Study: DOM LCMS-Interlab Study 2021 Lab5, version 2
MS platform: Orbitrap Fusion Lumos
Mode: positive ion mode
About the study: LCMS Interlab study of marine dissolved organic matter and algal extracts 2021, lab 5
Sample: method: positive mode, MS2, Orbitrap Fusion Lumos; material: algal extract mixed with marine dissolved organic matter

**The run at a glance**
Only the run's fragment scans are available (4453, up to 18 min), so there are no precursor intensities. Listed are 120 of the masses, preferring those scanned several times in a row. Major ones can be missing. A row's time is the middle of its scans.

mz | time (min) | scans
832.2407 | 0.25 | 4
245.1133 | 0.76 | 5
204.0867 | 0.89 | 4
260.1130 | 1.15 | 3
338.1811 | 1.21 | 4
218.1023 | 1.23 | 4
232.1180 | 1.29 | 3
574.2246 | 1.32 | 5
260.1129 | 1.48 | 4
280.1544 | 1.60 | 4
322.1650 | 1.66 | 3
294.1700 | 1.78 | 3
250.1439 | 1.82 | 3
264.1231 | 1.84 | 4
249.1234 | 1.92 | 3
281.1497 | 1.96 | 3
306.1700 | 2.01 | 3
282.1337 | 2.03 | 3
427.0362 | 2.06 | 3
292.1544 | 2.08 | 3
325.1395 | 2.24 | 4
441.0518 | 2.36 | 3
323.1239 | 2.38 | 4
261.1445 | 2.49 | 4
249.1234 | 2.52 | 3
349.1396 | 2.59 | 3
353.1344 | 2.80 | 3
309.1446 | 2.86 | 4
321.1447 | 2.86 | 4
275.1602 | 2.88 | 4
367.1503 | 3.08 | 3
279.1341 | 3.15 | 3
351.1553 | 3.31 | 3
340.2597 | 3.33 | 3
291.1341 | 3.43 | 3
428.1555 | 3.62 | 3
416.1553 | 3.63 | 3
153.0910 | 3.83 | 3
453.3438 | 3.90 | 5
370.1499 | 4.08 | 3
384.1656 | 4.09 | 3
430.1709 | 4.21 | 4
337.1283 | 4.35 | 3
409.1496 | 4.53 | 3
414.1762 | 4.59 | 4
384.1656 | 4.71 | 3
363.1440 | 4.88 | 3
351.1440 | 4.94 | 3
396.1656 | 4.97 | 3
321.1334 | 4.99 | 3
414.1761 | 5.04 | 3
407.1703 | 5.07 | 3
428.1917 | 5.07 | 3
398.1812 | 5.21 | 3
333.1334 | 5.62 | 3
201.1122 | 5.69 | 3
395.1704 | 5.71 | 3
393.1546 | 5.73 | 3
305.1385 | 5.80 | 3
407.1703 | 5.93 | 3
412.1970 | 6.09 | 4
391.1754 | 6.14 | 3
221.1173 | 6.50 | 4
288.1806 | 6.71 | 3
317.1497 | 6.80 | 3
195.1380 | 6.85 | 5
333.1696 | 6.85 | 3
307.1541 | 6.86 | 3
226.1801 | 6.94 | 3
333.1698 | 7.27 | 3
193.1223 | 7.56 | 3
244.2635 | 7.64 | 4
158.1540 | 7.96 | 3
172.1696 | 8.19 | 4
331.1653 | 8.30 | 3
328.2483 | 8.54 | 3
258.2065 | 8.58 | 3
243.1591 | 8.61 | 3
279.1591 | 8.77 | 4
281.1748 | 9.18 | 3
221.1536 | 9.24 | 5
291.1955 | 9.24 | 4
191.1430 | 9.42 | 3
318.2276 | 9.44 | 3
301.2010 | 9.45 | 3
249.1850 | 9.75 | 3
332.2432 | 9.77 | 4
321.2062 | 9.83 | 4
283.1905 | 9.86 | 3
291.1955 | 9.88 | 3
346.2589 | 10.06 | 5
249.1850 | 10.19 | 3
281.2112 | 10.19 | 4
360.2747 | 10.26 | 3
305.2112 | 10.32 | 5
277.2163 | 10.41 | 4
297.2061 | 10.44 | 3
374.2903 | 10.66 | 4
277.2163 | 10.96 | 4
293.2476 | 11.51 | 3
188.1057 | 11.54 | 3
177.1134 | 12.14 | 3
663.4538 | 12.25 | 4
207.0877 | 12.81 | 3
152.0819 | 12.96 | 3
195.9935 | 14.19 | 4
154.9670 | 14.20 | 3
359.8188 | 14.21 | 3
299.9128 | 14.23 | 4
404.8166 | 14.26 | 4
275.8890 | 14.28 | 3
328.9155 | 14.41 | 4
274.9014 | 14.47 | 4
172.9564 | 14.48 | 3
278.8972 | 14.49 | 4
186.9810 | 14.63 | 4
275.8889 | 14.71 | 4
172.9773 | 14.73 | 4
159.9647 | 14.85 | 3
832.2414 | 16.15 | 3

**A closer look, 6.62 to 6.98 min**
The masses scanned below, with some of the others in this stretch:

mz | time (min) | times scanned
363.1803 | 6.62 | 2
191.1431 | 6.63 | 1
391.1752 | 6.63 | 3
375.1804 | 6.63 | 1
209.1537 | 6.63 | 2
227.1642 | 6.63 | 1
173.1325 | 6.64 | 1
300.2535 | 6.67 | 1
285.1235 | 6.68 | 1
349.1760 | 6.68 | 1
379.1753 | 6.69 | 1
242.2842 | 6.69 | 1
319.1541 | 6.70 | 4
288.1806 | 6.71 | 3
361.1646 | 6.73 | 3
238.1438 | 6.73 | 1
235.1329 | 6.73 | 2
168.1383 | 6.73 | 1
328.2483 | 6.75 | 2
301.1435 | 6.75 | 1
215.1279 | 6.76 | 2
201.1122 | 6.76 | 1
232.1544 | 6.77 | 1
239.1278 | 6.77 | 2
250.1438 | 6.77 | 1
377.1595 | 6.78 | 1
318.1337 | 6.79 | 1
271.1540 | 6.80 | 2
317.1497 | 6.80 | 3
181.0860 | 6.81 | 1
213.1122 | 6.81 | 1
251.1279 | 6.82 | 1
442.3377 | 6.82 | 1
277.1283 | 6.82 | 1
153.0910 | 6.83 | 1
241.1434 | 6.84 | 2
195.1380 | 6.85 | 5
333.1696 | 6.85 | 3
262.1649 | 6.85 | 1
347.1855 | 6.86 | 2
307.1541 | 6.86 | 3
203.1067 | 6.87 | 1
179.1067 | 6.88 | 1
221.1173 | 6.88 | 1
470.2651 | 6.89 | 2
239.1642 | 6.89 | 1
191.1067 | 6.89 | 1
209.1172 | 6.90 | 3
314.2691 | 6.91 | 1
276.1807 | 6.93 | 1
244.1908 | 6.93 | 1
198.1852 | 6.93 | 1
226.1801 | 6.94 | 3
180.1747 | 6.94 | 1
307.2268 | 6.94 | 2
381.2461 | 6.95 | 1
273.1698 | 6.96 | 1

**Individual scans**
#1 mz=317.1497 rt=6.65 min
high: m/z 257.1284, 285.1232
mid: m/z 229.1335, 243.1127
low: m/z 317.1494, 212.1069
Likely formula C17H20N2O4 ([M+H]+, ion C17H21N2O4+). Confidence 0.83.
Annotated peaks:
  317.1494 = C17H21N2O4+ precursor
  285.1232 = C16H17N2O3+ loss of CH4O
  257.1284 = C15H17N2O2+ loss of C2H4O2
  243.1127 = C14H15N2O2+ loss of C3H6O2
  229.1335 = C14H17N2O+ loss of C3H4O3
  212.1069 = C14H14NO+

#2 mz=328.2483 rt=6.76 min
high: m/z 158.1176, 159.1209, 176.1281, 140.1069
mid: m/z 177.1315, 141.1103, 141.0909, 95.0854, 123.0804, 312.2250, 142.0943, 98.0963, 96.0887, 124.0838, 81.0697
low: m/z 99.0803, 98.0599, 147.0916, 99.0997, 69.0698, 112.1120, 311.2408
Tentatively CC(C)CC1NC(=O)CCCCCCCC(C)OC(=O)CC1O or a related isomer (C18H33NO4, [M+H]+). Confidence 0.60.
Annotated peaks:
  176.1281 = C8H18NO3+
  158.1176 = C8H16NO2+
  141.0909 = C8H13O2+
  140.1069 = C8H14NO+
  123.0804 = C8H11O+
  112.1120 = C7H14N+
  99.0803 = C6H11O+
  98.0963 = C6H12N+
  98.0599 = C5H8NO+
  95.0854 = C7H11+
  81.0697 = C6H9+
  69.0698 = C5H9+

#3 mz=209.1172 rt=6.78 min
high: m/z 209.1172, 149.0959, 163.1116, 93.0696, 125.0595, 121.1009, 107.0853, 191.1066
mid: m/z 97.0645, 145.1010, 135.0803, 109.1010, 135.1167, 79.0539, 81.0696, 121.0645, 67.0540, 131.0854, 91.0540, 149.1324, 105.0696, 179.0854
The ion is C12H17O3+. Confidence 1.00.
Annotated peaks:
  209.1172 = C12H17O3+ precursor
  191.1066 = C12H15O2+ loss of H2O
  163.1116 = C11H15O+ loss of CH2O2
  149.0959 = C10H13O+ loss of C2H4O2
  145.1010 = C11H13+ loss of CH2O2 + H2O
  135.1167 = C10H15+ loss of C2H2O3
  135.0803 = C9H11O+ loss of C3H6O2
  131.0854 = C10H11+ loss of C2H6O3
  125.0595 = C7H9O2+ loss of C5H8O
  121.1009 = C9H13+ loss of C3H4O3
  121.0645 = C8H9O+ loss of C4H8O2
  109.1010 = C8H13+
  107.0853 = C8H11+
  105.0696 = C8H9+
  97.0645 = C6H9O+
  93.0696 = C7H9+
  91.0540 = C7H7+
  81.0696 = C6H9+
  79.0539 = C6H7+
  67.0540 = C5H7+

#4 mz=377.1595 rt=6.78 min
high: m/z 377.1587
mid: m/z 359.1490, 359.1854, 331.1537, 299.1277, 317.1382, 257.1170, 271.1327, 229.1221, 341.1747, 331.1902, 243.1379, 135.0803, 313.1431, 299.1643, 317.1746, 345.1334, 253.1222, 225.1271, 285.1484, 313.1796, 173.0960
The ion is C20H25O7+. Confidence 1.00.
Annotated peaks:
  377.1587 = C20H25O7+ precursor
  359.1490 = C20H23O6+ loss of H2O
  345.1334 = C19H21O6+ loss of CH4O
  331.1537 = C19H23O5+ loss of CH2O2
  317.1382 = C18H21O5+ loss of C2H4O2
  313.1431 = C19H21O4+ loss of CH2O2 + H2O
  299.1643 = C19H23O3+ loss of CH2O4
  299.1277 = C18H19O4+ loss of C2H6O3
  285.1484 = C18H21O3+ loss of C2H4O4
  271.1327 = C17H19O3+
  257.1170 = C16H17O3+
  253.1222 = C17H17O2+
  243.1379 = C16H19O2+
  229.1221 = C15H17O2+
  225.1271 = C16H17O+
  173.0960 = C12H13O+
  135.0803 = C9H11O+

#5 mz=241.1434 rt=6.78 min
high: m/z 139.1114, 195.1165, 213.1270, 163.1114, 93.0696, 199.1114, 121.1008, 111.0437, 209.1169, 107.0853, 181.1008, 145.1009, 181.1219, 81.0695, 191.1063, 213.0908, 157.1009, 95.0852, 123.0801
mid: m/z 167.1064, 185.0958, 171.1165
Ion formula probably C13H21O4+. Confidence 0.79.
Annotated peaks:
  209.1169 = C12H17O3+ loss of CH4O
  191.1063 = C12H15O2+
  181.1219 = C11H17O2+ loss of C2H4O2
  167.1064 = C10H15O2+ loss of C3H6O2
  163.1114 = C11H15O+ loss of C2H6O3
  157.1009 = C12H13+
  145.1009 = C11H13+
  139.1114 = C9H15O+
  123.0801 = C8H11O+
  121.1008 = C9H13+
  111.0437 = C6H7O2+
  107.0853 = C8H11+
  95.0852 = C7H11+
  93.0696 = C7H9+
  81.0695 = C6H9+

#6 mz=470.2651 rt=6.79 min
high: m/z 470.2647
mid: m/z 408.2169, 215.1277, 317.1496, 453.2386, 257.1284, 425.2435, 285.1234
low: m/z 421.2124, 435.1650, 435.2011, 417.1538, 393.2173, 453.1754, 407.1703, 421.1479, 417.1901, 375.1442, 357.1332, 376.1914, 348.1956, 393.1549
Ion formula probably C26H36N3O5+. Confidence 0.65.
Annotated peaks:
  470.2647 = C26H36N3O5+ precursor
  453.2386 = C26H33N2O5+ loss of NH3
  425.2435 = C25H33N2O4+ loss of CH3NO
  421.2124 = C25H29N2O4+
  408.2169 = C25H30NO4+ loss of CH6N2O
  393.2173 = C24H29N2O3+ loss of C2H7NO2
  348.1956 = C23H26NO2+
  317.1496 = C17H21N2O4+
  285.1234 = C16H17N2O3+
  257.1284 = C15H17N2O2+
  215.1277 = C11H19O4+

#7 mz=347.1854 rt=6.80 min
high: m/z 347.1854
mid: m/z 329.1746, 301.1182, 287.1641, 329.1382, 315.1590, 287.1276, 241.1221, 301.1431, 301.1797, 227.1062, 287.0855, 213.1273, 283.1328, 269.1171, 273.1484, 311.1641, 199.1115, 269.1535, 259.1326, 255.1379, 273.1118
The ion is C20H27O5+. Confidence 0.99.
Annotated peaks:
  347.1854 = C20H27O5+ precursor
  329.1746 = C20H25O4+ loss of H2O
  315.1590 = C19H23O4+ loss of CH4O
  311.1641 = C20H23O3+ loss of 2 H2O
  301.1797 = C19H25O3+ loss of CH2O2
  301.1431 = C18H21O4+ loss of C2H6O
  287.1641 = C18H23O3+ loss of C2H4O2
  287.1276 = C17H19O4+ loss of C3H8O
  283.1328 = C18H19O3+
  273.1484 = C17H21O3+ loss of C3H6O2
  273.1118 = C16H17O4+ loss of C4H10O
  269.1535 = C18H21O2+ loss of C2H6O3
  269.1171 = C17H17O3+
  259.1326 = C16H19O3+ loss of C4H8O2
  255.1379 = C17H19O2+ loss of C3H8O3
  241.1221 = C16H17O2+
  227.1062 = C15H15O2+
  213.1273 = C15H17O+
  199.1115 = C14H15O+

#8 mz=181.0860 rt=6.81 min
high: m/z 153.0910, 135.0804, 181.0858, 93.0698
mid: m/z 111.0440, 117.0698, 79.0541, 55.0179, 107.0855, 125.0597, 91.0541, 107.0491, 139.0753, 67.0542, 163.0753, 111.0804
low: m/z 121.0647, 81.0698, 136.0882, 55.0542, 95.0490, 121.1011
The ion is C10H13O3+. Confidence 1.00.
Annotated peaks:
  181.0858 = C10H13O3+ precursor
  163.0753 = C10H11O2+ loss of H2O
  153.0910 = C9H13O2+ loss of CO
  139.0753 = C8H11O2+ loss of C2H2O
  135.0804 = C9H11O+ loss of CH2O2
  125.0597 = C7H9O2+ loss of C3H4O
  121.0647 = C8H9O+ loss of C2H4O2
  117.0698 = C9H9+ loss of CH2O2 + H2O
  111.0804 = C7H11O+ loss of C3H2O2
  111.0440 = C6H7O2+ loss of C4H6O
  107.0855 = C8H11+ loss of C2H2O3
  107.0491 = C7H7O+ loss of C3H6O2
  95.0490 = C6H7O+ loss of C4H6O2
  93.0698 = C7H9+ loss of C3H4O3
  91.0541 = C7H7+ loss of C3H6O3
  81.0698 = C6H9+
  79.0541 = C6H7+
  67.0542 = C5H7+
  55.0542 = C4H7+
  55.0179 = C3H3O+

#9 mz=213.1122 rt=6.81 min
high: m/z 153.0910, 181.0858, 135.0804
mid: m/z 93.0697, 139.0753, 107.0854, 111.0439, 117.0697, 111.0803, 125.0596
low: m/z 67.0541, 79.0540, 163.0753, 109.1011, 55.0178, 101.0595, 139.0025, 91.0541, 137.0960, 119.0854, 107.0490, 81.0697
The ion is C11H17O4+. Confidence 1.00.
Annotated peaks:
  181.0858 = C10H13O3+ loss of CH4O
  163.0753 = C10H11O2+
  153.0910 = C9H13O2+ loss of C2H4O2
  139.0753 = C8H11O2+ loss of C3H6O2
  137.0960 = C9H13O+ loss of C2H4O3
  135.0804 = C9H11O+ loss of C2H6O3
  125.0596 = C7H9O2+ loss of C4H8O2
  119.0854 = C9H11+ loss of C2H6O4
  117.0697 = C9H9+
  111.0803 = C7H11O+
  111.0439 = C6H7O2+
  109.1011 = C8H13+
  107.0854 = C8H11+
  107.0490 = C7H7O+
  101.0595 = C5H9O2+
  93.0697 = C7H9+
  91.0541 = C7H7+
  81.0697 = C6H9+
  79.0540 = C6H7+
  67.0541 = C5H7+
  55.0178 = C3H3O+

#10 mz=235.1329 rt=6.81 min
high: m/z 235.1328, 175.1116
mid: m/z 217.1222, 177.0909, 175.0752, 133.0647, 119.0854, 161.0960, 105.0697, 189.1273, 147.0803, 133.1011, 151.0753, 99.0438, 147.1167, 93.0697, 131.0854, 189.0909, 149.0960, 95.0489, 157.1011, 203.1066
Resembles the [M+H-2H2O]+ spectrum of Dihydroartemisinin (CC1CCC2C(C)C(O)OC3OC4(C)CCC1C32OO4, m/z 249.1485); the precursor differs by -CH2. Ion formula C14H19O3+. The scaffold is a hypothesis.
Annotated peaks:
  235.1328 = C14H19O3+ precursor
  217.1222 = C14H17O2+ loss of H2O
  189.1273 = C13H17O+ loss of CH2O2
  177.0909 = C11H13O2+ loss of C3H6O
  175.1116 = C12H15O+ loss of C2H4O2
  161.0960 = C11H13O+ loss of C3H6O2
  157.1011 = C12H13+ loss of C2H6O3
  151.0753 = C9H11O2+ loss of C5H8O
  149.0960 = C10H13O+ loss of C4H6O2
  147.1167 = C11H15+ loss of C3H4O3
  147.0803 = C10H11O+ loss of C4H8O2
  133.1011 = C10H13+
  133.0647 = C9H9O+
  131.0854 = C10H11+
  119.0854 = C9H11+
  105.0697 = C8H9+
  95.0489 = C6H7O+
  93.0697 = C7H9+

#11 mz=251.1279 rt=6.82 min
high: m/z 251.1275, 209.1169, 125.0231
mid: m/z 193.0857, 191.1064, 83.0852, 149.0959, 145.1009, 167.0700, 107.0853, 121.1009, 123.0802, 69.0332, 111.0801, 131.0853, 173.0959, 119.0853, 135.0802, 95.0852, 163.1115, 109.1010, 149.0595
The ion is C14H19O4+. Confidence 1.00.
Annotated peaks:
  251.1275 = C14H19O4+ precursor
  209.1169 = C12H17O3+ loss of C2H2O
  193.0857 = C11H13O3+ loss of C3H6O
  191.1064 = C12H15O2+ loss of C2H4O2
  173.0959 = C12H13O+ loss of C2H6O3
  167.0700 = C9H11O3+ loss of C5H8O
  163.1115 = C11H15O+ loss of C3H4O3
  149.0959 = C10H13O+
  149.0595 = C9H9O2+
  145.1009 = C11H13+
  135.0802 = C9H11O+
  131.0853 = C10H11+
  125.0231 = C6H5O3+
  123.0802 = C8H11O+
  121.1009 = C9H13+
  119.0853 = C9H11+
  111.0801 = C7H11O+
  109.1010 = C8H13+
  107.0853 = C8H11+
  95.0852 = C7H11+
  83.0852 = C6H11+
  69.0332 = C4H5O+

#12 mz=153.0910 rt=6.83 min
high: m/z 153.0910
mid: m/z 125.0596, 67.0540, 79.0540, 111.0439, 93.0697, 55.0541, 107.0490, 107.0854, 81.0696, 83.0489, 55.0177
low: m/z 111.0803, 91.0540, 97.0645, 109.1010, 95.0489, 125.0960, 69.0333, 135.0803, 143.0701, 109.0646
The ion is C9H13O2+. Confidence 1.00.
Annotated peaks:
  153.0910 = C9H13O2+ precursor
  135.0803 = C9H11O+ loss of H2O
  125.0960 = C8H13O+ loss of CO
  125.0596 = C7H9O2+ loss of C2H4
  111.0803 = C7H11O+ loss of C2H2O
  111.0439 = C6H7O2+ loss of C3H6
  109.1010 = C8H13+ loss of CO2
  109.0646 = C7H9O+ loss of C2H4O
  107.0854 = C8H11+ loss of CH2O2
  107.0490 = C7H7O+ loss of C2H6O
  97.0645 = C6H9O+ loss of C3H4O
  95.0489 = C6H7O+ loss of C3H6O
  93.0697 = C7H9+ loss of C2H4O2
  91.0540 = C7H7+ loss of C2H6O2
  83.0489 = C5H7O+ loss of C4H6O
  81.0696 = C6H9+ loss of C3H4O2
  79.0540 = C6H7+ loss of C3H6O2
  69.0333 = C4H5O+ loss of C5H8O
  67.0540 = C5H7+ loss of C4H6O2
  55.0541 = C4H7+ loss of C5H6O2
  55.0177 = C3H3O+ loss of C6H10O

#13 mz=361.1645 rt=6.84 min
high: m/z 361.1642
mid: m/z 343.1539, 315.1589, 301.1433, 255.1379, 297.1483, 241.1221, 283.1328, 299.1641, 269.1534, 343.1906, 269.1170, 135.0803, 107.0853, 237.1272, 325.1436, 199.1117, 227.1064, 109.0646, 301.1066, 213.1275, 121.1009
The ion is C20H25O6+. Confidence 1.00.
Annotated peaks:
  361.1642 = C20H25O6+ precursor
  343.1539 = C20H23O5+ loss of H2O
  325.1436 = C20H21O4+ loss of 2 H2O
  315.1589 = C19H23O4+ loss of CH2O2
  301.1433 = C18H21O4+ loss of C2H4O2
  301.1066 = C17H17O5+ loss of C3H8O
  299.1641 = C19H23O3+ loss of CH2O3
  297.1483 = C19H21O3+ loss of CH2O2 + H2O
  283.1328 = C18H19O3+ loss of C2H6O3
  269.1534 = C18H21O2+ loss of C2H4O4
  269.1170 = C17H17O3+ loss of C3H8O3
  255.1379 = C17H19O2+
  241.1221 = C16H17O2+
  237.1272 = C17H17O+
  227.1064 = C15H15O2+
  213.1275 = C15H17O+
  199.1117 = C14H15O+
  135.0803 = C9H11O+
  121.1009 = C9H13+
  109.0646 = C7H9O+
  107.0853 = C8H11+

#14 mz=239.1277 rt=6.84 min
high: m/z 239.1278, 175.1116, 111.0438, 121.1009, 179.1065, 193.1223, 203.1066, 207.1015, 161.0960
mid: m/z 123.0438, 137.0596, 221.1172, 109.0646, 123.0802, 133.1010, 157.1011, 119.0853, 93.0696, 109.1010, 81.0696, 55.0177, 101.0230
The ion is C13H19O4+. Confidence 0.99.
Annotated peaks:
  239.1278 = C13H19O4+ precursor
  221.1172 = C13H17O3+ loss of H2O
  207.1015 = C12H15O3+ loss of CH4O
  203.1066 = C13H15O2+ loss of 2 H2O
  193.1223 = C12H17O2+ loss of CH2O2
  179.1065 = C11H15O2+ loss of C2H4O2
  175.1116 = C12H15O+ loss of CH2O2 + H2O
  161.0960 = C11H13O+ loss of C2H6O3
  157.1011 = C12H13+
  137.0596 = C8H9O2+
  133.1010 = C10H13+
  123.0802 = C8H11O+
  123.0438 = C7H7O2+
  121.1009 = C9H13+
  119.0853 = C9H11+
  111.0438 = C6H7O2+
  109.1010 = C8H13+
  109.0646 = C7H9O+
  101.0230 = C4H5O3+
  93.0696 = C7H9+
  81.0696 = C6H9+
  55.0177 = C3H3O+

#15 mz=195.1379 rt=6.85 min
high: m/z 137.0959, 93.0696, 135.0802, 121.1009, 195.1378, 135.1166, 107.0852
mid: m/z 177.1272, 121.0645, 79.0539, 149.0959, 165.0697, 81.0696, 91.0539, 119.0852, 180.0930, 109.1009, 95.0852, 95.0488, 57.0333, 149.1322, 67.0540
The ion is C12H19O2+. Confidence 1.00.
Annotated peaks:
  195.1378 = C12H19O2+ precursor
  177.1272 = C12H17O+ loss of H2O
  149.1322 = C11H17+ loss of CH2O2
  149.0959 = C10H13O+ loss of C2H6O
  137.0959 = C9H13O+ loss of C3H6O
  135.1166 = C10H15+ loss of C2H4O2
  135.0802 = C9H11O+ loss of C3H8O
  121.1009 = C9H13+ loss of C3H6O2
  121.0645 = C8H9O+ loss of C4H10O
  119.0852 = C9H11+ loss of C3H8O2
  109.1009 = C8H13+ loss of C4H6O2
  107.0852 = C8H11+ loss of C4H8O2
  95.0852 = C7H11+
  95.0488 = C6H7O+
  93.0696 = C7H9+
  91.0539 = C7H7+
  81.0696 = C6H9+
  79.0539 = C6H7+
  67.0540 = C5H7+
  57.0333 = C3H5O+

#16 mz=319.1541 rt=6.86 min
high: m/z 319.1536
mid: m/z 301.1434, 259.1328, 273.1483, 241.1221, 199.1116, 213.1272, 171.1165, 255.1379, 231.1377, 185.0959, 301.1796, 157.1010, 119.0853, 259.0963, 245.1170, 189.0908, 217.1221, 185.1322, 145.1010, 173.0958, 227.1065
The ion is C18H23O5+. Confidence 1.00.
Annotated peaks:
  319.1536 = C18H23O5+ precursor
  301.1434 = C18H21O4+ loss of H2O
  273.1483 = C17H21O3+ loss of CH2O2
  259.1328 = C16H19O3+ loss of C2H4O2
  259.0963 = C15H15O4+ loss of C3H8O
  255.1379 = C17H19O2+ loss of CH2O2 + H2O
  245.1170 = C15H17O3+ loss of C3H6O2
  241.1221 = C16H17O2+ loss of C2H6O3
  231.1377 = C15H19O2+ loss of C3H4O3
  227.1065 = C15H15O2+ loss of C3H8O3
  217.1221 = C14H17O2+
  213.1272 = C15H17O+
  199.1116 = C14H15O+
  189.0908 = C12H13O2+
  185.1322 = C14H17+
  185.0959 = C13H13O+
  173.0958 = C12H13O+
  171.1165 = C13H15+
  157.1010 = C12H13+
  145.1010 = C11H13+
  119.0853 = C9H11+

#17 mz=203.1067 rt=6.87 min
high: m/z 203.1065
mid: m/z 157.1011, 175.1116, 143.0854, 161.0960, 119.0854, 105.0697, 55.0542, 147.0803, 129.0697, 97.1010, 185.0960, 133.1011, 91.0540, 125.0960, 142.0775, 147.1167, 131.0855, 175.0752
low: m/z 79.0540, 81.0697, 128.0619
The ion is C13H15O2+. Confidence 1.00.
Annotated peaks:
  203.1065 = C13H15O2+ precursor
  185.0960 = C13H13O+ loss of H2O
  175.1116 = C12H15O+ loss of CO
  175.0752 = C11H11O2+ loss of C2H4
  161.0960 = C11H13O+ loss of C2H2O
  157.1011 = C12H13+ loss of CH2O2
  147.1167 = C11H15+ loss of C2O2
  147.0803 = C10H11O+ loss of C3H4O
  143.0854 = C11H11+ loss of C2H4O2
  142.0775 = C11H10+•
  133.1011 = C10H13+ loss of C3H2O2
  131.0855 = C10H11+ loss of C3H4O2
  129.0697 = C10H9+ loss of C3H6O2
  128.0619 = C10H8+•
  119.0854 = C9H11+ loss of C4H4O2
  105.0697 = C8H9+ loss of C5H6O2
  91.0540 = C7H7+
  81.0697 = C6H9+
  79.0540 = C6H7+
  55.0542 = C4H7+

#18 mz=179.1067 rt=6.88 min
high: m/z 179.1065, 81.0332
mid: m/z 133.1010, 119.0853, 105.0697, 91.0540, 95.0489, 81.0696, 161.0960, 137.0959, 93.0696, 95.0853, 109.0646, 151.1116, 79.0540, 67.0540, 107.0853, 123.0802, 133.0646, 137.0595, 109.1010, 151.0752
The ion is C11H15O2+. Confidence 1.00.
Annotated peaks:
  179.1065 = C11H15O2+ precursor
  161.0960 = C11H13O+ loss of H2O
  151.1116 = C10H15O+ loss of CO
  151.0752 = C9H11O2+ loss of C2H4
  137.0959 = C9H13O+ loss of C2H2O
  137.0595 = C8H9O2+ loss of C3H6
  133.1010 = C10H13+ loss of CH2O2
  133.0646 = C9H9O+ loss of C2H6O
  123.0802 = C8H11O+ loss of C3H4O
  119.0853 = C9H11+ loss of C2H4O2
  109.1010 = C8H13+ loss of C3H2O2
  109.0646 = C7H9O+ loss of C4H6O
  107.0853 = C8H11+ loss of C3H4O2
  105.0697 = C8H9+ loss of C3H6O2
  95.0853 = C7H11+ loss of C4H4O2
  95.0489 = C6H7O+ loss of C5H8O
  93.0696 = C7H9+ loss of C4H6O2
  91.0540 = C7H7+ loss of C4H8O2
  81.0696 = C6H9+ loss of C5H6O2
  81.0332 = C5H5O+ loss of C6H10O
  79.0540 = C6H7+
  67.0540 = C5H7+

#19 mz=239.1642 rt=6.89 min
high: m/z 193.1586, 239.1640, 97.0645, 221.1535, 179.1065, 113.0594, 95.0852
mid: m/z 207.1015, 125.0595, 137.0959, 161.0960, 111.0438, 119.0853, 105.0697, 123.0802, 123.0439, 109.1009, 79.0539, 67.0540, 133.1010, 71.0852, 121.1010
The ion is C14H23O3+. Confidence 1.00.
Annotated peaks:
  239.1640 = C14H23O3+ precursor
  221.1535 = C14H21O2+ loss of H2O
  193.1586 = C13H21O+ loss of CH2O2
  179.1065 = C11H15O2+ loss of C3H8O
  161.0960 = C11H13O+
  137.0959 = C9H13O+
  133.1010 = C10H13+
  125.0595 = C7H9O2+
  123.0802 = C8H11O+
  123.0439 = C7H7O2+
  121.1010 = C9H13+
  119.0853 = C9H11+
  113.0594 = C6H9O2+
  111.0438 = C6H7O2+
  109.1009 = C8H13+
  105.0697 = C8H9+
  97.0645 = C6H9O+
  95.0852 = C7H11+
  79.0539 = C6H7+
  71.0852 = C5H11+
  67.0540 = C5H7+

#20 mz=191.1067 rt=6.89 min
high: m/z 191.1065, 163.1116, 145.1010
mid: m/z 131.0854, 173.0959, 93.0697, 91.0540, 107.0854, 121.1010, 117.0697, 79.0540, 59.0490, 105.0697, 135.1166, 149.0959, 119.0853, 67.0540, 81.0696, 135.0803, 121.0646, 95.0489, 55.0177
The ion is C12H15O2+. Confidence 1.00.
Annotated peaks:
  191.1065 = C12H15O2+ precursor
  173.0959 = C12H13O+ loss of H2O
  163.1116 = C11H15O+ loss of CO
  149.0959 = C10H13O+ loss of C2H2O
  145.1010 = C11H13+ loss of CH2O2
  135.1166 = C10H15+ loss of C2O2
  135.0803 = C9H11O+ loss of C3H4O
  131.0854 = C10H11+ loss of C2H4O2
  121.1010 = C9H13+ loss of C3H2O2
  121.0646 = C8H9O+ loss of C4H6O
  119.0853 = C9H11+ loss of C3H4O2
  117.0697 = C9H9+ loss of C3H6O2
  107.0854 = C8H11+ loss of C4H4O2
  105.0697 = C8H9+ loss of C4H6O2
  95.0489 = C6H7O+ loss of C6H8O
  93.0697 = C7H9+ loss of C5H6O2
  91.0540 = C7H7+
  81.0696 = C6H9+
  79.0540 = C6H7+
  67.0540 = C5H7+
  59.0490 = C3H7O+
  55.0177 = C3H3O+

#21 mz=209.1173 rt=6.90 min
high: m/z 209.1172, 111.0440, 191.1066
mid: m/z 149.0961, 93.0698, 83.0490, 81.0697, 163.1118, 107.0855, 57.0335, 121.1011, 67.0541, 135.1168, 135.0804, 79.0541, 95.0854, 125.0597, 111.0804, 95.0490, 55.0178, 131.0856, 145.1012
The ion is C12H17O3+. Confidence 1.00.
Annotated peaks:
  209.1172 = C12H17O3+ precursor
  191.1066 = C12H15O2+ loss of H2O
  163.1118 = C11H15O+ loss of CH2O2
  149.0961 = C10H13O+ loss of C2H4O2
  145.1012 = C11H13+ loss of CH2O2 + H2O
  135.1168 = C10H15+ loss of C2H2O3
  135.0804 = C9H11O+ loss of C3H6O2
  131.0856 = C10H11+ loss of C2H6O3
  125.0597 = C7H9O2+ loss of C5H8O
  121.1011 = C9H13+ loss of C3H4O3
  111.0804 = C7H11O+ loss of C5H6O2
  111.0440 = C6H7O2+ loss of C6H10O
  107.0855 = C8H11+
  95.0854 = C7H11+
  95.0490 = C6H7O+
  93.0698 = C7H9+
  83.0490 = C5H7O+
  81.0697 = C6H9+
  79.0541 = C6H7+
  67.0541 = C5H7+
  57.0335 = C3H5O+
  55.0178 = C3H3O+

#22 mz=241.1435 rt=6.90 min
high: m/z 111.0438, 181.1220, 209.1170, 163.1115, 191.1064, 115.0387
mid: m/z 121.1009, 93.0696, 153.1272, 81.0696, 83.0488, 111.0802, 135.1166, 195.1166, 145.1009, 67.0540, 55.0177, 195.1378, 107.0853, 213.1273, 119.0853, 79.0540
The ion is C13H21O4+. Confidence 0.99.
Annotated peaks:
  209.1170 = C12H17O3+ loss of CH4O
  195.1378 = C12H19O2+ loss of CH2O2
  191.1064 = C12H15O2+
  181.1220 = C11H17O2+ loss of C2H4O2
  163.1115 = C11H15O+ loss of C2H6O3
  153.1272 = C10H17O+ loss of C3H4O3
  145.1009 = C11H13+
  135.1166 = C10H15+
  121.1009 = C9H13+
  119.0853 = C9H11+
  115.0387 = C5H7O3+
  111.0802 = C7H11O+
  111.0438 = C6H7O2+
  107.0853 = C8H11+
  93.0696 = C7H9+
  83.0488 = C5H7O+
  81.0696 = C6H9+
  79.0540 = C6H7+
  67.0540 = C5H7+
  55.0177 = C3H3O+
Ranked candidates for C13H20O4 [M+H]+:
  methyl 7-(3-hydroxy-5-oxocyclopenten-1-yl)heptanoate, COC(=O)CCCCCCC1=CC(O)CC1=O (9%)
  methyl 7-(2,5-dioxocyclopentyl)heptanoate, COC(=O)CCCCCCC1C(=O)CCC1=O (9%)
  methyl 7-(2-methyl-5-oxo-2H-furan-4-yl)heptanoate, COC(=O)CCCCCCC1=CC(C)OC1=O (4%)
  methyl 7-(4-hydroxy-5-oxocyclopenten-1-yl)heptanoate, COC(=O)CCCCCCC1=CCC(O)C1=O (4%)
  other (74%)

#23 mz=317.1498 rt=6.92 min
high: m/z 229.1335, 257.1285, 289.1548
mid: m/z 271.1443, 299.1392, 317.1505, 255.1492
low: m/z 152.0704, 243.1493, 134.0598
The ion is C17H21N2O4+. Confidence 0.99.
Annotated peaks:
  317.1505 = C17H21N2O4+ precursor
  299.1392 = C17H19N2O3+ loss of H2O
  289.1548 = C16H21N2O3+ loss of CO
  271.1443 = C16H19N2O2+ loss of CH2O2
  257.1285 = C15H17N2O2+ loss of C2H4O2
  255.1492 = C16H19N2O+ loss of CH2O3
  243.1493 = C15H19N2O+ loss of C2H2O3
  229.1335 = C14H17N2O+ loss of C3H4O3
  152.0704 = C8H10NO2+
  134.0598 = C8H8NO+

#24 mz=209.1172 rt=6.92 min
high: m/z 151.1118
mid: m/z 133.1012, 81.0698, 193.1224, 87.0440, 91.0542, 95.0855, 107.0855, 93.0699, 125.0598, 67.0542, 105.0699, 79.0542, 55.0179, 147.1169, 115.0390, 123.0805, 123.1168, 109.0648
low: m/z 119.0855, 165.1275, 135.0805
The ion is C12H17O3+. Confidence 0.99.
Annotated peaks:
  165.1275 = C11H17O+ loss of CO2
  151.1118 = C10H15O+ loss of C2H2O2
  147.1169 = C11H15+ loss of CH2O3
  135.0805 = C9H11O+ loss of C3H6O2
  133.1012 = C10H13+ loss of C2H4O3
  125.0598 = C7H9O2+ loss of C5H8O
  123.1168 = C9H15+ loss of C3H2O3
  123.0805 = C8H11O+ loss of C4H6O2
  119.0855 = C9H11+ loss of C3H6O3
  115.0390 = C5H7O3+ loss of C7H10
  109.0648 = C7H9O+
  107.0855 = C8H11+
  105.0699 = C8H9+
  95.0855 = C7H11+
  93.0699 = C7H9+
  91.0542 = C7H7+
  87.0440 = C4H7O2+
  81.0698 = C6H9+
  79.0542 = C6H7+
  67.0542 = C5H7+
  55.0179 = C3H3O+

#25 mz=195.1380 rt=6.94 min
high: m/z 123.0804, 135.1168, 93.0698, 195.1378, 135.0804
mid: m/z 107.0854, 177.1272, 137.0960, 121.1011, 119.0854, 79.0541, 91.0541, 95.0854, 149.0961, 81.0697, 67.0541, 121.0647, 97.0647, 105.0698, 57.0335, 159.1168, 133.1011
The ion is C12H19O2+. Confidence 1.00.
Annotated peaks:
  195.1378 = C12H19O2+ precursor
  177.1272 = C12H17O+ loss of H2O
  159.1168 = C12H15+ loss of 2 H2O
  149.0961 = C10H13O+ loss of C2H6O
  137.0960 = C9H13O+ loss of C3H6O
  135.1168 = C10H15+ loss of C2H4O2
  135.0804 = C9H11O+ loss of C3H8O
  133.1011 = C10H13+ loss of C2H6O2
  123.0804 = C8H11O+ loss of C4H8O
  121.1011 = C9H13+ loss of C3H6O2
  121.0647 = C8H9O+ loss of C4H10O
  119.0854 = C9H11+ loss of C3H8O2
  107.0854 = C8H11+ loss of C4H8O2
  105.0698 = C8H9+ loss of C4H10O2
  97.0647 = C6H9O+ loss of C6H10O
  95.0854 = C7H11+
  93.0698 = C7H9+
  91.0541 = C7H7+
  81.0697 = C6H9+
  79.0541 = C6H7+
  67.0541 = C5H7+
  57.0335 = C3H5O+

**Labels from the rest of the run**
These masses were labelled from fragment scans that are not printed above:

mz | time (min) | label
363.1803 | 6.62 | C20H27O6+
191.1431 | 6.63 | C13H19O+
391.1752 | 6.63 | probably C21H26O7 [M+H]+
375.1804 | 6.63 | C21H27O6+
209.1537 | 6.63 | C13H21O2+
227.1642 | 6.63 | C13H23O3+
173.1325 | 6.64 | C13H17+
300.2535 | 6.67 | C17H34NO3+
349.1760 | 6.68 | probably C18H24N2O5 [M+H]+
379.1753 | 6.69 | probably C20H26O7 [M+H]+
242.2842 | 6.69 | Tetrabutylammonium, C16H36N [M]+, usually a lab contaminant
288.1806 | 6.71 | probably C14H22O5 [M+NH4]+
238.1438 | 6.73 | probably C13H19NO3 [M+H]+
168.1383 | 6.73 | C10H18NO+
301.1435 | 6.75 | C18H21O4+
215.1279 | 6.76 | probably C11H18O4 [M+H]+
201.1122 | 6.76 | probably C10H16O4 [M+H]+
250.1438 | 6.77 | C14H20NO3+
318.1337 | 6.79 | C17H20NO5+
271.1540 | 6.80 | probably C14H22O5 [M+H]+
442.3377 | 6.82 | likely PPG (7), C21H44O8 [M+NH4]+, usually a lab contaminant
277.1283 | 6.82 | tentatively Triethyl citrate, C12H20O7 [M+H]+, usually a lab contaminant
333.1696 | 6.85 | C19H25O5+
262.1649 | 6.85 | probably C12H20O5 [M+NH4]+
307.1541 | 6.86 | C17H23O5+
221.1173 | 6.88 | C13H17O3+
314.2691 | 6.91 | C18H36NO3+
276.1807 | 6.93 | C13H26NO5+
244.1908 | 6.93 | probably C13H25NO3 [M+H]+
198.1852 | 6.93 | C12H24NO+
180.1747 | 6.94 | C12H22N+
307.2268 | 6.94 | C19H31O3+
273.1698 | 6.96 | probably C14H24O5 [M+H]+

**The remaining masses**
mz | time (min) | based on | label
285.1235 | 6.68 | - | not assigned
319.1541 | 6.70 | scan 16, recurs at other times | C18H23O5+ (perhaps background, or a peak's tail)
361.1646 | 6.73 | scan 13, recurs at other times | C20H25O6+ (perhaps background, or a peak's tail)
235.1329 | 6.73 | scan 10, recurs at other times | C14H19O3+ (perhaps background, or a peak's tail)
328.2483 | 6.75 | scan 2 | tentatively CC(C)CC1NC(=O)CCCCCCCC(C)OC(=O)CC1O or an isomer, C18H33NO4 [M+H]+
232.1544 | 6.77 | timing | probably [M+NH4]+ of the molecule that gives 215.1279 (C11H18O4)
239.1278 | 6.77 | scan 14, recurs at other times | C13H19O4+ (perhaps background, or a peak's tail)
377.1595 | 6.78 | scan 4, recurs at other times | C20H25O7+ (perhaps background, or a peak's tail)
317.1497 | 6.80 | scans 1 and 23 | probably C17H20N2O4 [M+H]+
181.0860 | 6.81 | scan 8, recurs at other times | C10H13O3+ (perhaps background, or a peak's tail)
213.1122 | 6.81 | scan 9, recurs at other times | C11H17O4+ (perhaps background, or a peak's tail)
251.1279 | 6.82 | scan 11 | C14H19O4+
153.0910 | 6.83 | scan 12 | C9H13O2+
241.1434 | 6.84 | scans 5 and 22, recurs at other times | tentatively C13H21O4+ (perhaps background, or a peak's tail)
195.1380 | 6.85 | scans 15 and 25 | C12H19O2+
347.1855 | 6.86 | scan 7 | C20H27O5+
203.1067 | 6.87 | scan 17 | C13H15O2+
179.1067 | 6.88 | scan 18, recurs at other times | C11H15O2+ (perhaps background, or a peak's tail)
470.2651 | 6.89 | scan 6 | tentatively C26H36N3O5+
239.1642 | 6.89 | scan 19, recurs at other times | C14H23O3+ (perhaps background, or a peak's tail)
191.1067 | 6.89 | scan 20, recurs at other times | C12H15O2+ (perhaps background, or a peak's tail)
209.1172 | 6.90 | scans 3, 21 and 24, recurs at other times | C12H17O3+ (perhaps background, or a peak's tail)
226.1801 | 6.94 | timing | probably [M+H-H2O]+ of the molecule that gives 244.1908 (C13H25NO3)
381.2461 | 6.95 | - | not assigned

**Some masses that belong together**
- At 6.76 min, 2 masses probably come from one molecule, C11H18O4: 215.1279 [M+H]+ and 232.1544 [M+NH4]+.
- At 6.93 min, 2 masses probably come from one molecule, C13H25NO3: 244.1908 [M+H]+ and 226.1801 [M+H-H2O]+.